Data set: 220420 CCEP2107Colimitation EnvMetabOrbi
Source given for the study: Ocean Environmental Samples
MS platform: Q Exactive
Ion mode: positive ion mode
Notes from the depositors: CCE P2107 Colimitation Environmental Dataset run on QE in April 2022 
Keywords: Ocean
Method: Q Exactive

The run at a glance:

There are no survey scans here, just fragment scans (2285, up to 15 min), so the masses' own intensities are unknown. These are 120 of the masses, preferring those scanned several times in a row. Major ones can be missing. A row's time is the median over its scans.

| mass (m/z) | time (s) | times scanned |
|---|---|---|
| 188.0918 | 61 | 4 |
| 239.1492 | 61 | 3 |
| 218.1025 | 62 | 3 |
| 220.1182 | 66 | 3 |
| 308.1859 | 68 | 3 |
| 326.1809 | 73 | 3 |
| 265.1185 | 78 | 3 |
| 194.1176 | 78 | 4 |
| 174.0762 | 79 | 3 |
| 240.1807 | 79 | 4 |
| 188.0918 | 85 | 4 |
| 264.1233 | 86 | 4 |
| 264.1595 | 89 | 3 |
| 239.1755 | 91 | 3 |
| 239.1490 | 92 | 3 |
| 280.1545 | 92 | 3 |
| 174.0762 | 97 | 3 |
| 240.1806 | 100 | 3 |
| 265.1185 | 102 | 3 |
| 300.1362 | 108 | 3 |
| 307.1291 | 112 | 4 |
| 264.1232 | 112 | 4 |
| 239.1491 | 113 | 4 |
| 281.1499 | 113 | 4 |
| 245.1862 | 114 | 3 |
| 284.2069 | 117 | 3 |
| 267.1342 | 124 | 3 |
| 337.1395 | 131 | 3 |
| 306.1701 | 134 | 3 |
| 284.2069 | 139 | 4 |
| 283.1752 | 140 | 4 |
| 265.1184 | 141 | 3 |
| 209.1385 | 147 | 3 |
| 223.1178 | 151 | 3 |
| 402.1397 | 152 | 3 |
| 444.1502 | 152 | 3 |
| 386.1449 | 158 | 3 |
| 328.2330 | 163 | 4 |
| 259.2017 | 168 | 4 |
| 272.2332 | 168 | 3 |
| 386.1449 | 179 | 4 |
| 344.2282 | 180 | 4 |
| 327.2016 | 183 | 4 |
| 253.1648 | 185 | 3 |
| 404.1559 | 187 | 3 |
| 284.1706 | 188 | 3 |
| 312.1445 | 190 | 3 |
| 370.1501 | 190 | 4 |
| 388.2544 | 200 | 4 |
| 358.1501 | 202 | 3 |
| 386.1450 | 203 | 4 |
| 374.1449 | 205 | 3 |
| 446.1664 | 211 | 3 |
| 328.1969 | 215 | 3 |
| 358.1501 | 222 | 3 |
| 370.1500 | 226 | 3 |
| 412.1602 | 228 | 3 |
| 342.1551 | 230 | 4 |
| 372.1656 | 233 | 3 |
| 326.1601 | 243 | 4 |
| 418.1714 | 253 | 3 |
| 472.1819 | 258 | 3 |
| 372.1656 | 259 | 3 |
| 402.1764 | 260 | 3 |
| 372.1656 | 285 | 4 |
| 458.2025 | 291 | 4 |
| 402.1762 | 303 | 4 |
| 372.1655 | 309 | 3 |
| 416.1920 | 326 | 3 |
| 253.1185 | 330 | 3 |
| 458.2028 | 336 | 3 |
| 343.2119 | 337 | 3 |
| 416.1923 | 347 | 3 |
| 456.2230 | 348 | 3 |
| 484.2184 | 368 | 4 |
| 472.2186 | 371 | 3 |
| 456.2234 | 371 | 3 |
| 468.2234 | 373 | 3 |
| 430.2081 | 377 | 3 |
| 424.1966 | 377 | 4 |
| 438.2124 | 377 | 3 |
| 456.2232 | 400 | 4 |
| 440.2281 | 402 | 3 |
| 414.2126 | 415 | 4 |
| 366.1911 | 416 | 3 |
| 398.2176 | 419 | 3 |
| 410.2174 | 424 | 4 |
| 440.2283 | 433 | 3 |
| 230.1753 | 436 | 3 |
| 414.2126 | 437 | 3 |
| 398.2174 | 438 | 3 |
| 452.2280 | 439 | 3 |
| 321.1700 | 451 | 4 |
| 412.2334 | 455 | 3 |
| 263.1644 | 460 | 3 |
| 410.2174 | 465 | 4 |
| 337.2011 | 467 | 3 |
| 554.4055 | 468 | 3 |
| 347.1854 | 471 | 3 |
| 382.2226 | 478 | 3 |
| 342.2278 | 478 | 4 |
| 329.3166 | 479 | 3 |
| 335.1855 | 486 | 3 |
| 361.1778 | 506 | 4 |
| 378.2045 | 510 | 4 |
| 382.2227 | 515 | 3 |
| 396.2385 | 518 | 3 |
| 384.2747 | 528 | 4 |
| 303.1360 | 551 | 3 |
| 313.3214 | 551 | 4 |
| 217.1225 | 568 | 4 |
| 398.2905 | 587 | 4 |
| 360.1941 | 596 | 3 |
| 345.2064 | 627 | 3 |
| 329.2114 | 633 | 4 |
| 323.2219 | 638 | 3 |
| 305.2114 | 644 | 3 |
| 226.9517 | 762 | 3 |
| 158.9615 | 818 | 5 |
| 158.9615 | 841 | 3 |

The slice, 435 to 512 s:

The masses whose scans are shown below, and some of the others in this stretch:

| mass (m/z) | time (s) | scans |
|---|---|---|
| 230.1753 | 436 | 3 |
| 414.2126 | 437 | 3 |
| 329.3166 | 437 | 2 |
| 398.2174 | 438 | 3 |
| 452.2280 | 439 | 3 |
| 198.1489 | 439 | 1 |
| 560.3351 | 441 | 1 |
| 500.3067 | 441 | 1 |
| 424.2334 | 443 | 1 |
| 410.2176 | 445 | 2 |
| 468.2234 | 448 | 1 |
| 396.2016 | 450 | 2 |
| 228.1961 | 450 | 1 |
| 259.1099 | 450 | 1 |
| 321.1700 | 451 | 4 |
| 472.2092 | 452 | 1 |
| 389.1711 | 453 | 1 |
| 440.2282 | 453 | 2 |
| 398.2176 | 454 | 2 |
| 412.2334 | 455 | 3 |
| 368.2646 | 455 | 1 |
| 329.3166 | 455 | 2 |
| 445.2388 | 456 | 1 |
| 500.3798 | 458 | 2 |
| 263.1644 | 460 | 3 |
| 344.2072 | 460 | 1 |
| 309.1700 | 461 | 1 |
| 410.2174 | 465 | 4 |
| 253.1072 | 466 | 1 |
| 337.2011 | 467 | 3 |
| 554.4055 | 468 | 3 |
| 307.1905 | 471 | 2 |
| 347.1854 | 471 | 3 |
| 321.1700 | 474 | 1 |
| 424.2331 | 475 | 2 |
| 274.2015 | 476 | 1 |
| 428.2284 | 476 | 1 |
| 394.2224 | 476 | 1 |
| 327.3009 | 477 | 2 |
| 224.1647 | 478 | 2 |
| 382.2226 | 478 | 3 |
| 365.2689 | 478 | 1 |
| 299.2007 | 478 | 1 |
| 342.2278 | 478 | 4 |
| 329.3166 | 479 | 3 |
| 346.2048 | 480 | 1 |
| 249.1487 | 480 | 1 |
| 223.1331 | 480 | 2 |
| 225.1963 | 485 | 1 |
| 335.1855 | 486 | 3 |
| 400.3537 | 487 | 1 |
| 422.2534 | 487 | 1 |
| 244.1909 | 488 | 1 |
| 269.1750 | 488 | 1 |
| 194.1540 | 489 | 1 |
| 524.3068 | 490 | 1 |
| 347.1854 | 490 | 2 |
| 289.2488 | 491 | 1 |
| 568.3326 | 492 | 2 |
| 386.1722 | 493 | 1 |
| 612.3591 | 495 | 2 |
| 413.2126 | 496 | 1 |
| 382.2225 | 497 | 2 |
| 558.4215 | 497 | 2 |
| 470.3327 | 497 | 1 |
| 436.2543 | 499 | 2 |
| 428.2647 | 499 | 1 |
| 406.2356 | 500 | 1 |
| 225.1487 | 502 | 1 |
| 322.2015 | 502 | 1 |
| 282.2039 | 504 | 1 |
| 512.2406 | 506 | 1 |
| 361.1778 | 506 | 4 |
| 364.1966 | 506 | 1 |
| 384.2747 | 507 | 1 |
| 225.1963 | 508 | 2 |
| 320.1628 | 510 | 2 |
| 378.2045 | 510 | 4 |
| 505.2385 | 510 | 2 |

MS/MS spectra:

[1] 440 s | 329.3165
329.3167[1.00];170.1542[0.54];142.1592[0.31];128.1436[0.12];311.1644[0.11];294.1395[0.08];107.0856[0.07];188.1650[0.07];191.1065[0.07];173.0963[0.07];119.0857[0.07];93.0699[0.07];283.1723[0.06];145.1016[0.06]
C19H41N2O2+; most likely C19H40N2O2 as [M+H]+. No structure assigned. This scan alone may not settle the call. Estimated probability 0.91.
Annotated peaks:
  93.0699: C7H9+
  107.0856: C8H11+
  119.0857: C9H11+
  128.1436: C8H18N+
  142.1592: C9H20N+
  145.1016: C11H13+
  170.1542: C10H20NO+
  188.1650: C10H22NO2+
  329.3167: C19H41N2O2+ (precursor)

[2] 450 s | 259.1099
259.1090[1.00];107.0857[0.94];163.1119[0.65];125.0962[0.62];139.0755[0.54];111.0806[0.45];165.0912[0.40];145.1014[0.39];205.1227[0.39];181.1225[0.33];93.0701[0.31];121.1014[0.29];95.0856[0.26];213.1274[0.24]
Small ions: 165.0912 C10H13O2+, 163.1119 C11H15O+, 145.1014 C11H13+, 139.0755 C8H11O2+, 125.0962 C8H13O+, 121.1014 C9H13+, 111.0806 C7H11O+, 107.0857 C8H11+, 95.0856 C7H11+, 93.0701 C7H9+. Candidate ion formulas, none certain: C12H20O4P+ 0.30; C14H20KO2+ 0.10.

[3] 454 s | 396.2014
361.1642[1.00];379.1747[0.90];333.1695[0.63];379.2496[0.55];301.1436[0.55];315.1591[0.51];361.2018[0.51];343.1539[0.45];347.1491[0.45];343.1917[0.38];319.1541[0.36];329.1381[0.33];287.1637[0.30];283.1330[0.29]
C20H30NO7+; most likely C20H26O7 as [M+NH4]+. No structure assigned. This scan alone may not settle the call. Estimated probability 0.87.
Annotated peaks:
  283.1330: C18H19O3+
  287.1637: C18H23O3+
  301.1436: C18H21O4+
  315.1591: C19H23O4+
  319.1541: C18H23O5+
  329.1381: C19H21O5+
  333.1695: C19H25O5+
  343.1539: C20H23O5+
  347.1491: C19H23O6+
  361.1642: C20H25O6+
  379.1747: C20H27O7+

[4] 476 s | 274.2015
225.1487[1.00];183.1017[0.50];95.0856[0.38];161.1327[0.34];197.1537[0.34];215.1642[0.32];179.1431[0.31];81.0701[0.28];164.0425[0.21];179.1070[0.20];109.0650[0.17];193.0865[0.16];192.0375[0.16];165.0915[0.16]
Tentative composition C14H28NO4+. Estimated probability 0.81.
Annotated peaks:
  81.0701: C6H9+
  95.0856: C7H11+
  109.0650: C7H9O+
  161.1327: C12H17+
  179.1070: C11H15O2+
  179.1431: C12H19O+
  197.1537: C12H21O2+
  215.1642: C12H23O3+
  225.1487: C13H21O3+

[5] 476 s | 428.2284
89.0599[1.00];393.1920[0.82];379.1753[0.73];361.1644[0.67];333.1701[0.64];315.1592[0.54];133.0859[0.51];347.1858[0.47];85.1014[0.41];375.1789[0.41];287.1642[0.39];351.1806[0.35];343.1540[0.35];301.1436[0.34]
C21H34NO8+; most likely C21H30O8 as [M+NH4]+. No structure assigned. Estimated probability 0.96.
Annotated peaks:
  85.1014: C6H13+
  89.0599: C4H9O2+
  287.1642: C18H23O3+
  301.1436: C18H21O4+
  315.1592: C19H23O4+
  333.1701: C19H25O5+
  343.1540: C20H23O5+
  347.1858: C20H27O5+
  351.1806: C19H27O6+
  361.1644: C20H25O6+
  379.1753: C20H27O7+
  393.1920: C21H29O7+

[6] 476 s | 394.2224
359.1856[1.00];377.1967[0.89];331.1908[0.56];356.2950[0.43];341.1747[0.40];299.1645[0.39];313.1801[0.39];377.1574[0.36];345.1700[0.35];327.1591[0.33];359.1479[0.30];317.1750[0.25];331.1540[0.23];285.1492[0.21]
C21H32NO6+; most likely C21H28O6 as [M+NH4]+. No structure assigned. Estimated probability 0.96.
Annotated peaks:
  285.1492: C18H21O3+
  299.1645: C19H23O3+
  313.1801: C20H25O3+
  317.1750: C19H25O4+
  327.1591: C20H23O4+
  331.1540: C19H23O5+
  331.1908: C20H27O4+
  341.1747: C21H25O4+
  345.1700: C20H25O5+
  359.1856: C21H27O5+
  377.1967: C21H29O6+

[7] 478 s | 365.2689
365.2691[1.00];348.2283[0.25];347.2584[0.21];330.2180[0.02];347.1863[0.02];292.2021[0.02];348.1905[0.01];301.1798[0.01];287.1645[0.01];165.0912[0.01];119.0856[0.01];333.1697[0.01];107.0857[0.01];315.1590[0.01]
C22H37O4+; most likely C22H36O4 as [M+H]+. No structure assigned.

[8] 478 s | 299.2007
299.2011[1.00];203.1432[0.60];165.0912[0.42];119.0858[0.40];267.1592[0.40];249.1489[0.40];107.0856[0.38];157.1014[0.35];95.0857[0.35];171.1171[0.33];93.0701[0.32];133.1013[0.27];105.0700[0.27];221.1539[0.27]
Ion formula C20H27O2+; adduct and structure open. Estimated probability 1.00.
Annotated peaks:
  93.0701: C7H9+
  95.0857: C7H11+
  105.0700: C8H9+
  107.0856: C8H11+
  119.0858: C9H11+
  157.1014: C12H13+
  165.0912: C10H13O2+
  171.1171: C13H15+
  203.1432: C14H19O+
  221.1539: C14H21O2+
  299.2011: C20H27O2+ (precursor)

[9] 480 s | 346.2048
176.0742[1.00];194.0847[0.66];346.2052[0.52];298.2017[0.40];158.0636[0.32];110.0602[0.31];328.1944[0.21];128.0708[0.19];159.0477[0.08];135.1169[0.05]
Tentative composition C17H32NO4S+. Estimated probability 0.87.
Annotated peaks:
  110.0602: C6H8NO+
  128.0708: C6H10NO2+
  135.1169: C10H15+
  158.0636: C7H12NOS+
  159.0477: C7H11O2S+
  176.0742: C7H14NO2S+
  194.0847: C7H16NO3S+
  298.2017: C16H28NO4+
  328.1944: C17H30NO3S+
  346.2052: C17H32NO4S+ (precursor)

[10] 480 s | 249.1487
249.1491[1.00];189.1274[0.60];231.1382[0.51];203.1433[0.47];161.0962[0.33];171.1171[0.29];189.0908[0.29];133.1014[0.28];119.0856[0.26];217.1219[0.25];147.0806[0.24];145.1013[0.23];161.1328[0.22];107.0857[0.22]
Ion formula C15H21O3+; adduct and structure open. Estimated probability 1.00. Class: Prenol lipids.
Annotated peaks:
  107.0857: C8H11+
  119.0856: C9H11+
  145.1013: C11H13+
  147.0806: C10H11O+
  161.0962: C11H13O+
  161.1328: C12H17+
  171.1171: C13H15+
  189.0908: C12H13O2+
  189.1274: C13H17O+
  203.1433: C14H19O+
  217.1219: C14H17O2+
  231.1382: C15H19O2+
  249.1491: C15H21O3+ (precursor)

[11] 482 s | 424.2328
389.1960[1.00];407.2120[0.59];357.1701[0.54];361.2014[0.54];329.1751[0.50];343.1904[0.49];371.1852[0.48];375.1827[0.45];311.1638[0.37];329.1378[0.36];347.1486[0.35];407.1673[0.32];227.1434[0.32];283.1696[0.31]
C22H34NO7+; most likely C22H30O7 as [M+NH4]+. No structure assigned. Estimated probability 0.97.
Annotated peaks:
  227.1434: C16H19O+
  283.1696: C19H23O2+
  311.1638: C20H23O3+
  329.1751: C20H25O4+
  343.1904: C21H27O4+
  347.1486: C19H23O6+
  357.1701: C21H25O5+
  361.2014: C21H29O5+
  371.1852: C22H27O5+
  389.1960: C22H29O6+

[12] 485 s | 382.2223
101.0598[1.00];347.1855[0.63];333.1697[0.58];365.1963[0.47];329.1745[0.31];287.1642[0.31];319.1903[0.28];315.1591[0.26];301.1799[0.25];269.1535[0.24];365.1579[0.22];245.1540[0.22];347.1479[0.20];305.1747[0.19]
C20H32NO6+; most likely C20H28O6 as [M+NH4]+. No structure assigned. Estimated probability 0.97.
Annotated peaks:
  101.0598: C5H9O2+
  245.1540: C16H21O2+
  269.1535: C18H21O2+
  287.1642: C18H23O3+
  301.1799: C19H25O3+
  305.1747: C18H25O4+
  315.1591: C19H23O4+
  319.1903: C19H27O4+
  329.1745: C20H25O4+
  333.1697: C19H25O5+
  347.1855: C20H27O5+
  365.1963: C20H29O6+

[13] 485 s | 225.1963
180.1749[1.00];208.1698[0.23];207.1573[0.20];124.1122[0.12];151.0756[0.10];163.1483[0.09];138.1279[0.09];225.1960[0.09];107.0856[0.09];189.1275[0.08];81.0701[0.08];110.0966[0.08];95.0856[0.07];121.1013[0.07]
Ion formula C13H25N2O+; adduct and structure open. Estimated probability 0.98.
Annotated peaks:
  81.0701: C6H9+
  95.0856: C7H11+
  107.0856: C8H11+
  110.0966: C7H12N+
  121.1013: C9H13+
  124.1122: C8H14N+
  138.1279: C9H16N+
  163.1483: C12H19+
  180.1749: C12H22N+
  208.1698: C13H22NO+
  225.1960: C13H25N2O+ (precursor)

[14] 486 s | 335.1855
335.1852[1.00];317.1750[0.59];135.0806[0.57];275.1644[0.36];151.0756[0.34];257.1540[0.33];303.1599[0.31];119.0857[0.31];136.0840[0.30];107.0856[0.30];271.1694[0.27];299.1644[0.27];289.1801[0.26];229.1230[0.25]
Ion formula C19H27O5+; adduct and structure open. Estimated probability 0.98.
Annotated peaks:
  107.0856: C8H11+
  119.0857: C9H11+
  135.0806: C9H11O+
  151.0756: C9H11O2+
  229.1230: C15H17O2+
  257.1540: C17H21O2+
  271.1694: C18H23O2+
  275.1644: C17H23O3+
  289.1801: C18H25O3+
  299.1644: C19H23O3+
  303.1599: C18H23O4+
  317.1750: C19H25O4+
  335.1852: C19H27O5+ (precursor)

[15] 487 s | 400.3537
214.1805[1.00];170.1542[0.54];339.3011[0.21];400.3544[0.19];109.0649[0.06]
C22H46N3O3+; most likely C22H45N3O3 as [M+H]+. No structure assigned. Estimated probability 0.93. Class: Fatty Acyls.
Annotated peaks:
  109.0649: C7H9O+
  170.1542: C10H20NO+
  214.1805: C12H24NO2+
  339.3011: C20H39N2O2+
  400.3544: C22H46N3O3+ (precursor)
Possible structures for C22H45N3O3 [M+H]+ (probability):
  CCCCCCCC(=O)NCCN(CCO)CCNC(=O)CCCCCCC, p=0.21
  CCCCCCCC(=O)NCCNCCN(CCO)C(=O)CCCCCCC (in silico), p=0.03
  not listed, p=0.76

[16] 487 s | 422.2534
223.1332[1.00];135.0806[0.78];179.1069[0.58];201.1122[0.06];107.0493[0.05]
C23H36NO6+; most likely C23H32O6 as [M+NH4]+. No structure assigned. Estimated probability 0.98. Class: Benzene and substituted derivatives.
Annotated peaks:
  107.0493: C7H7O+
  135.0806: C9H11O+
  179.1069: C11H15O2+
  201.1122: C10H17O4+
  223.1332: C13H19O3+
Possible structures for C23H32O6 [M+NH4]+ (probability):
  CC(C)(c1ccc(OCCOCCO)cc1)c1ccc(OCCOCCO)cc1, p=0.18
  CC(C)(c1ccc(OCCO)cc1)c1ccc(OCCOCCOCCO)cc1 (in silico), p=0.18
  not listed, p=0.64

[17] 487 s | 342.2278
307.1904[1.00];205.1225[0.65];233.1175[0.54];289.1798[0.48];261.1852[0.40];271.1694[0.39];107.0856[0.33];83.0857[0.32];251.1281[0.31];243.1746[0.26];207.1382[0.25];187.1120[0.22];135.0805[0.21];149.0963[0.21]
C18H32NO5+; most likely C18H28O5 as [M+NH4]+. No structure assigned. Estimated probability 0.99.
Annotated peaks:
  83.0857: C6H11+
  107.0856: C8H11+
  135.0805: C9H11O+
  149.0963: C10H13O+
  187.1120: C13H15O+
  207.1382: C13H19O2+
  243.1746: C17H23O+
  261.1852: C17H25O2+
  271.1694: C18H23O2+
  289.1798: C18H25O3+
  307.1904: C18H27O4+

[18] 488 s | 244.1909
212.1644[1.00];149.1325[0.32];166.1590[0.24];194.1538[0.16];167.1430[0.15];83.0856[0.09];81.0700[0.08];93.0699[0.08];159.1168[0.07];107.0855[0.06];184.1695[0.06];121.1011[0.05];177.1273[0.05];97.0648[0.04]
Ion formula C13H26NO3+; adduct and structure open. Estimated probability 1.00.
Annotated peaks:
  81.0700: C6H9+
  83.0856: C6H11+
  93.0699: C7H9+
  97.0648: C6H9O+
  107.0855: C8H11+
  121.1011: C9H13+
  149.1325: C11H17+
  159.1168: C12H15+
  166.1590: C11H20N+
  167.1430: C11H19O+
  177.1273: C12H17O+
  184.1695: C11H22NO+
  194.1538: C12H20NO+
  212.1644: C12H22NO2+

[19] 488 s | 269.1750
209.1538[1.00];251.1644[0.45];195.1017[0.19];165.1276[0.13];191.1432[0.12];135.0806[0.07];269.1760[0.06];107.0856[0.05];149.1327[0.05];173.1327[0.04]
C15H25O4+; most likely C15H24O4 as [M+H]+. No structure assigned. Estimated probability 0.93.
Annotated peaks:
  107.0856: C8H11+
  135.0806: C9H11O+
  149.1327: C11H17+
  165.1276: C11H17O+
  173.1327: C13H17+
  191.1432: C13H19O+
  195.1017: C11H15O3+
  209.1538: C13H21O2+
  251.1644: C15H23O3+
  269.1760: C15H25O4+ (precursor)

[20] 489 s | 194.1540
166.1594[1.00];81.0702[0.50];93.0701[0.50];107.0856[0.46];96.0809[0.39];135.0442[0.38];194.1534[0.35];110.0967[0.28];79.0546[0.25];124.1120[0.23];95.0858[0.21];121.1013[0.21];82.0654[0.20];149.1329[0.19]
Ion formula C12H20NO+; adduct and structure open. Estimated probability 1.00.
Annotated peaks:
  79.0546: C6H7+
  81.0702: C6H9+
  82.0654: C5H8N+
  93.0701: C7H9+
  95.0858: C7H11+
  96.0809: C6H10N+
  107.0856: C8H11+
  110.0967: C7H12N+
  121.1013: C9H13+
  124.1120: C8H14N+
  149.1329: C11H17+
  166.1594: C11H20N+
  194.1534: C12H20NO+ (precursor)

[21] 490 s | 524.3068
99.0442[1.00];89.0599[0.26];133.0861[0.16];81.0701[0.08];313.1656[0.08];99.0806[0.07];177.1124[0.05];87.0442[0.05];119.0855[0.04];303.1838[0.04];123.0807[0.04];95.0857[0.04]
C24H46NO11+; most likely C24H42O11 as [M+NH4]+. No structure assigned. Estimated probability 0.92. Class: Organooxygen compounds.
Annotated peaks:
  81.0701: C6H9+
  87.0442: C4H7O2+
  89.0599: C4H9O2+
  95.0857: C7H11+
  99.0442: C5H7O2+
  99.0806: C6H11O+
  119.0855: C9H11+
  123.0807: C8H11O+
  177.1124: C8H17O4+

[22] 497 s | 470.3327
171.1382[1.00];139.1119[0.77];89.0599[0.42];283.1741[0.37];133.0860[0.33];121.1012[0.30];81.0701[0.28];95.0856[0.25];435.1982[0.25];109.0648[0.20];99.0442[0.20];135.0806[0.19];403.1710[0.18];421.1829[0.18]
C22H48NO9+; most likely C22H44O9 as [M+NH4]+. No structure assigned. This scan alone may not settle the call. Estimated probability 0.92.
Annotated peaks:
  81.0701: C6H9+
  89.0599: C4H9O2+
  95.0856: C7H11+
  99.0442: C5H7O2+
  109.0648: C7H9O+
  121.1012: C9H13+
  135.0806: C9H11O+
  139.1119: C9H15O+
  171.1382: C10H19O2+

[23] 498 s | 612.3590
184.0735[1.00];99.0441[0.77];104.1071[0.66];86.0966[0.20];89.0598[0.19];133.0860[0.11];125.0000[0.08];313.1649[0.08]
Small ions: 104.1071 C5H14NO+, 99.0441 C5H7O2+, 89.0598 C4H9O2+, 86.0966 C5H12N+. Often a marker: 104.1071 (choline), 89.0598 (polyethylene glycol unit); isomers are possible.

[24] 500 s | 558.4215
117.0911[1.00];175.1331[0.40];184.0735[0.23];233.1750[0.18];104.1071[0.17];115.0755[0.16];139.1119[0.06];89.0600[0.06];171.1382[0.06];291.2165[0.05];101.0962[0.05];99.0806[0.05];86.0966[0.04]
Tentatively PPG (9), CC(O)COC(C)COC(C)COC(C)COC(C)COC(C)COC(C)COC(C)COC(C)CO (C27H56O10, [M+NH4]+). Estimated probability 0.64. Class: Organooxygen compounds.
Annotated peaks:
  89.0600: C4H9O2+
  99.0806: C6H11O+
  101.0962: C6H13O+
  115.0755: C6H11O2+
  117.0911: C6H13O2+
  139.1119: C9H15O+
  171.1382: C10H19O2+
  175.1331: C9H19O3+
  233.1750: C12H25O4+
  291.2165: C15H31O5+
Possible structures for C27H56O10 [M+NH4]+ (probability):
  PPG (9), CC(O)COC(C)COC(C)COC(C)COC(C)COC(C)COC(C)COC(C)COC(C)CO, p=0.64
  not listed, p=0.36

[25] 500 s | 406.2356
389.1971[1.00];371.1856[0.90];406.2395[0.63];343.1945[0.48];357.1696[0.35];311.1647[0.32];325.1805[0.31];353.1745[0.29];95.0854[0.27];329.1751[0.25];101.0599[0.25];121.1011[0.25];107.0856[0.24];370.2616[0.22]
Small ions: 121.1011 C9H13+, 107.0856 C8H11+, 101.0599 C5H9O2+, 95.0854 C7H11+.

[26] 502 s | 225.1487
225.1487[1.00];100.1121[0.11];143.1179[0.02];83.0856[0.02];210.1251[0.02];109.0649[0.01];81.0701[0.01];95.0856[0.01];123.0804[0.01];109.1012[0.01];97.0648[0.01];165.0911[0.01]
Ion formula C13H21O3+; adduct and structure open. This scan alone may not settle the call.

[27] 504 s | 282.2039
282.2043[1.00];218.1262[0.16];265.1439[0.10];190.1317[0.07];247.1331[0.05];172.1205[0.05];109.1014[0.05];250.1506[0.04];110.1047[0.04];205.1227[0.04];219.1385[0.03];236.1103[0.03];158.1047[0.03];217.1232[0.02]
Tentative composition C14H29NNaO3+. Another ion of the same compound would help confirm this.

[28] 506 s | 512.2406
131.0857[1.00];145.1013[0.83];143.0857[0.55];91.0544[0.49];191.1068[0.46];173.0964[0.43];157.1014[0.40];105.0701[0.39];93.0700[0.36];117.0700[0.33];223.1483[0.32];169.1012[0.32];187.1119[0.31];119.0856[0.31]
Small ions: 169.1012 C13H13+, 157.1014 C12H13+, 145.1013 C11H13+, 143.0857 C11H11+, 131.0857 C10H11+, 119.0856 C9H11+, 117.0700 C9H9+, 105.0701 C8H9+, 93.0700 C7H9+, 91.0544 C7H7+. Often a marker: 91.0544 (benzyl or tropylium); isomers are possible. Candidate ion formulas, none certain: C25H39NO8P+ 0.46.

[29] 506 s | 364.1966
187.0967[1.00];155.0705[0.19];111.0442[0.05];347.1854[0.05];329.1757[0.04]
C16H30NO8+; most likely C16H26O8 as [M+NH4]+. No structure assigned. Estimated probability 0.93.
Annotated peaks:
  111.0442: C6H7O2+
  155.0705: C8H11O3+
  187.0967: C9H15O4+
Possible structures for C16H26O8 [M+NH4]+ (probability):
  COC(=O)CCCCC(=O)OCCOC(=O)CCCCC(=O)OC (in silico), p=0.13
  COC(=O)CCCCC(=O)COCOC(=O)CCCCC(=O)OC, p=0.05
  not listed, p=0.82

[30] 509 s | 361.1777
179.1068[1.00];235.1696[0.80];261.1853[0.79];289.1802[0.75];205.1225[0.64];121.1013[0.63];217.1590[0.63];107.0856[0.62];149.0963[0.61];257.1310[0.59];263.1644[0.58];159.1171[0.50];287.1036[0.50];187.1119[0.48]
Tentative composition C18H30ClO5+. Another ion of the same compound would help confirm this. Estimated probability 0.61.
Annotated peaks:
  107.0856: C8H11+
  121.1013: C9H13+
  149.0963: C10H13O+
  159.1171: C12H15+
  179.1068: C11H15O2+
  187.1119: C13H15O+
  217.1590: C15H21O+
  235.1696: C15H23O2+
  257.1310: C14H22ClO2+
  261.1853: C17H25O2+
  263.1644: C16H23O3+
  289.1802: C18H25O3+

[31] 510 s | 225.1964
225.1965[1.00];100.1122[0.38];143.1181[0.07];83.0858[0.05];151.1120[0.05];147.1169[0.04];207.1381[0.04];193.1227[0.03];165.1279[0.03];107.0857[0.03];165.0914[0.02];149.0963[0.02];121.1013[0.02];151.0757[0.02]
[M+H]+ of C13H24N2O, probably Dicyclohexylurea, O=C(NC1CCCCC1)NC1CCCCC1. Estimated probability 0.71. Class: Organic carbonic acids and derivatives.
Annotated peaks:
  83.0858: C6H11+ from *C1CCCCC1
  100.1122: C6H14N+ from *NC1CCCCC1
  107.0857: C8H11+
  121.1013: C9H13+
  143.1181: C7H15N2O+ from *NC(=O)NC1CCCCC1
  147.1169: C11H15+
  151.1120: C10H15O+
  165.1279: C11H17O+
  225.1965: C13H25N2O+ (precursor)
Possible structures for C13H24N2O [M+H]+ (probability):
  Dicyclohexylurea, O=C(NC1CCCCC1)NC1CCCCC1, p=0.71
  not listed, p=0.29

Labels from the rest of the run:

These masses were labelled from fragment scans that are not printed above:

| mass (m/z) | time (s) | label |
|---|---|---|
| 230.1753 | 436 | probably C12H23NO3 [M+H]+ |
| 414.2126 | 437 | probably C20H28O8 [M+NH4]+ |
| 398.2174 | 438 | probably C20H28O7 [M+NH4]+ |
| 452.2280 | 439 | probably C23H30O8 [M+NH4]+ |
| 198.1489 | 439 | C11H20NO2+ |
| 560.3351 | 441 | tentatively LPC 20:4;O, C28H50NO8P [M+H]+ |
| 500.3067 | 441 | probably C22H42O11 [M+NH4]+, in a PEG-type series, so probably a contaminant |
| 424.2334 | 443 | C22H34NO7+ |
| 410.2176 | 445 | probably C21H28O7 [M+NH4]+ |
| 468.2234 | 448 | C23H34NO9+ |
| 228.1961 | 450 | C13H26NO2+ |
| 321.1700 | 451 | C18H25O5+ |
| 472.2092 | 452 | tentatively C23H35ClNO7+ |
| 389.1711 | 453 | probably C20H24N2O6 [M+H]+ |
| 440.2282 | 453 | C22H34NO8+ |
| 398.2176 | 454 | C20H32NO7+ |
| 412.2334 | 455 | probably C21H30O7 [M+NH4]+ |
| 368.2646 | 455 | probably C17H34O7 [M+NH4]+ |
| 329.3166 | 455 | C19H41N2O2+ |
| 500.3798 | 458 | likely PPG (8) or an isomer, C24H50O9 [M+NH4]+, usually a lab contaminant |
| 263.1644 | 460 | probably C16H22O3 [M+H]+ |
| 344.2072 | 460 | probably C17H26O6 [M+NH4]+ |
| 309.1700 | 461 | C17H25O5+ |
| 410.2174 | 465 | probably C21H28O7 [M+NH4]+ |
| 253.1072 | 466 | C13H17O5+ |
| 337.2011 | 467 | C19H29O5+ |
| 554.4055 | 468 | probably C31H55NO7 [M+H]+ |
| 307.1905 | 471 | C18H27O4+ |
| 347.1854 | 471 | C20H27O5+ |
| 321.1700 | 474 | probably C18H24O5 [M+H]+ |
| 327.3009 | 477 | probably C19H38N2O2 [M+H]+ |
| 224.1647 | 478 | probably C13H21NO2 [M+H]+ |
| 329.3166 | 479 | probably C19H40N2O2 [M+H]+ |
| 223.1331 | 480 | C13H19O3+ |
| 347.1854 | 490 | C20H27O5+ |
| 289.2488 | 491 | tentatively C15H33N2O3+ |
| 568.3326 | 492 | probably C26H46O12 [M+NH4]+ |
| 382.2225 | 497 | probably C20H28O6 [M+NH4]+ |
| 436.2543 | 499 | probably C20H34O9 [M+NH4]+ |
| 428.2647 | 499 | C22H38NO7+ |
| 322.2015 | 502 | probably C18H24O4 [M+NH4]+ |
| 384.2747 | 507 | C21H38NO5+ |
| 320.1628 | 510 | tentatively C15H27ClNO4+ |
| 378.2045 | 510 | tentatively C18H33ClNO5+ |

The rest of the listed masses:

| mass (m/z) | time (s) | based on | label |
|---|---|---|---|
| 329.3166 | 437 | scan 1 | probably C19H40N2O2 [M+H]+ |
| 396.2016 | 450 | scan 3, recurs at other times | probably C20H26O7 [M+NH4]+ (perhaps background, or a peak's tail) |
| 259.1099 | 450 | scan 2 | unknown |
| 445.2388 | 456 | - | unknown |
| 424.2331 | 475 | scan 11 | probably C22H30O7 [M+NH4]+ |
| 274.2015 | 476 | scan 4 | tentatively C14H28NO4+ |
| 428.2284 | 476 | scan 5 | probably C21H30O8 [M+NH4]+ |
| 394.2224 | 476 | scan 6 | probably C21H28O6 [M+NH4]+ |
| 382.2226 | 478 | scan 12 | probably C20H28O6 [M+NH4]+ |
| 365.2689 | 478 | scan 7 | probably C22H36O4 [M+H]+ |
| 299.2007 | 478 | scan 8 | C20H27O2+ |
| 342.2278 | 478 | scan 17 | probably C18H28O5 [M+NH4]+ |
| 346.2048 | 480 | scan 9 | tentatively C17H32NO4S+ |
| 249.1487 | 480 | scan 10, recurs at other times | C15H21O3+ (perhaps background, or a peak's tail) |
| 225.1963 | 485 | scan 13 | C13H25N2O+ |
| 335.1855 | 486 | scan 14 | C19H27O5+ |
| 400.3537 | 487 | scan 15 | probably C22H45N3O3 [M+H]+ |
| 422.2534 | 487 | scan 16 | probably C23H32O6 [M+NH4]+ |
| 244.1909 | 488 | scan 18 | C13H26NO3+ |
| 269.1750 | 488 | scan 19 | probably C15H24O4 [M+H]+ |
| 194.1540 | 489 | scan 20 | C12H20NO+ |
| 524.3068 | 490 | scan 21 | probably C24H42O11 [M+NH4]+ |
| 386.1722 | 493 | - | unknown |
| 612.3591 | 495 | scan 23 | unknown |
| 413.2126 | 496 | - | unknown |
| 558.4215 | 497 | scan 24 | tentatively PPG (9), C27H56O10 [M+NH4]+, usually a lab contaminant |
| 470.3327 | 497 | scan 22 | probably C22H44O9 [M+NH4]+ |
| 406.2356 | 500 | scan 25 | unknown |
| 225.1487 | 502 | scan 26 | probably C13H21O3+ |
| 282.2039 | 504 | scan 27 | tentatively C14H29NNaO3+ |
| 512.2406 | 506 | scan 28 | unknown |
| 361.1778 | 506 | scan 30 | tentatively C18H30ClO5+ |
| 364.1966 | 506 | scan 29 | probably C16H26O8 [M+NH4]+ |
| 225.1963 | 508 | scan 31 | likely Dicyclohexylurea, C13H24N2O [M+H]+, usually a lab contaminant |
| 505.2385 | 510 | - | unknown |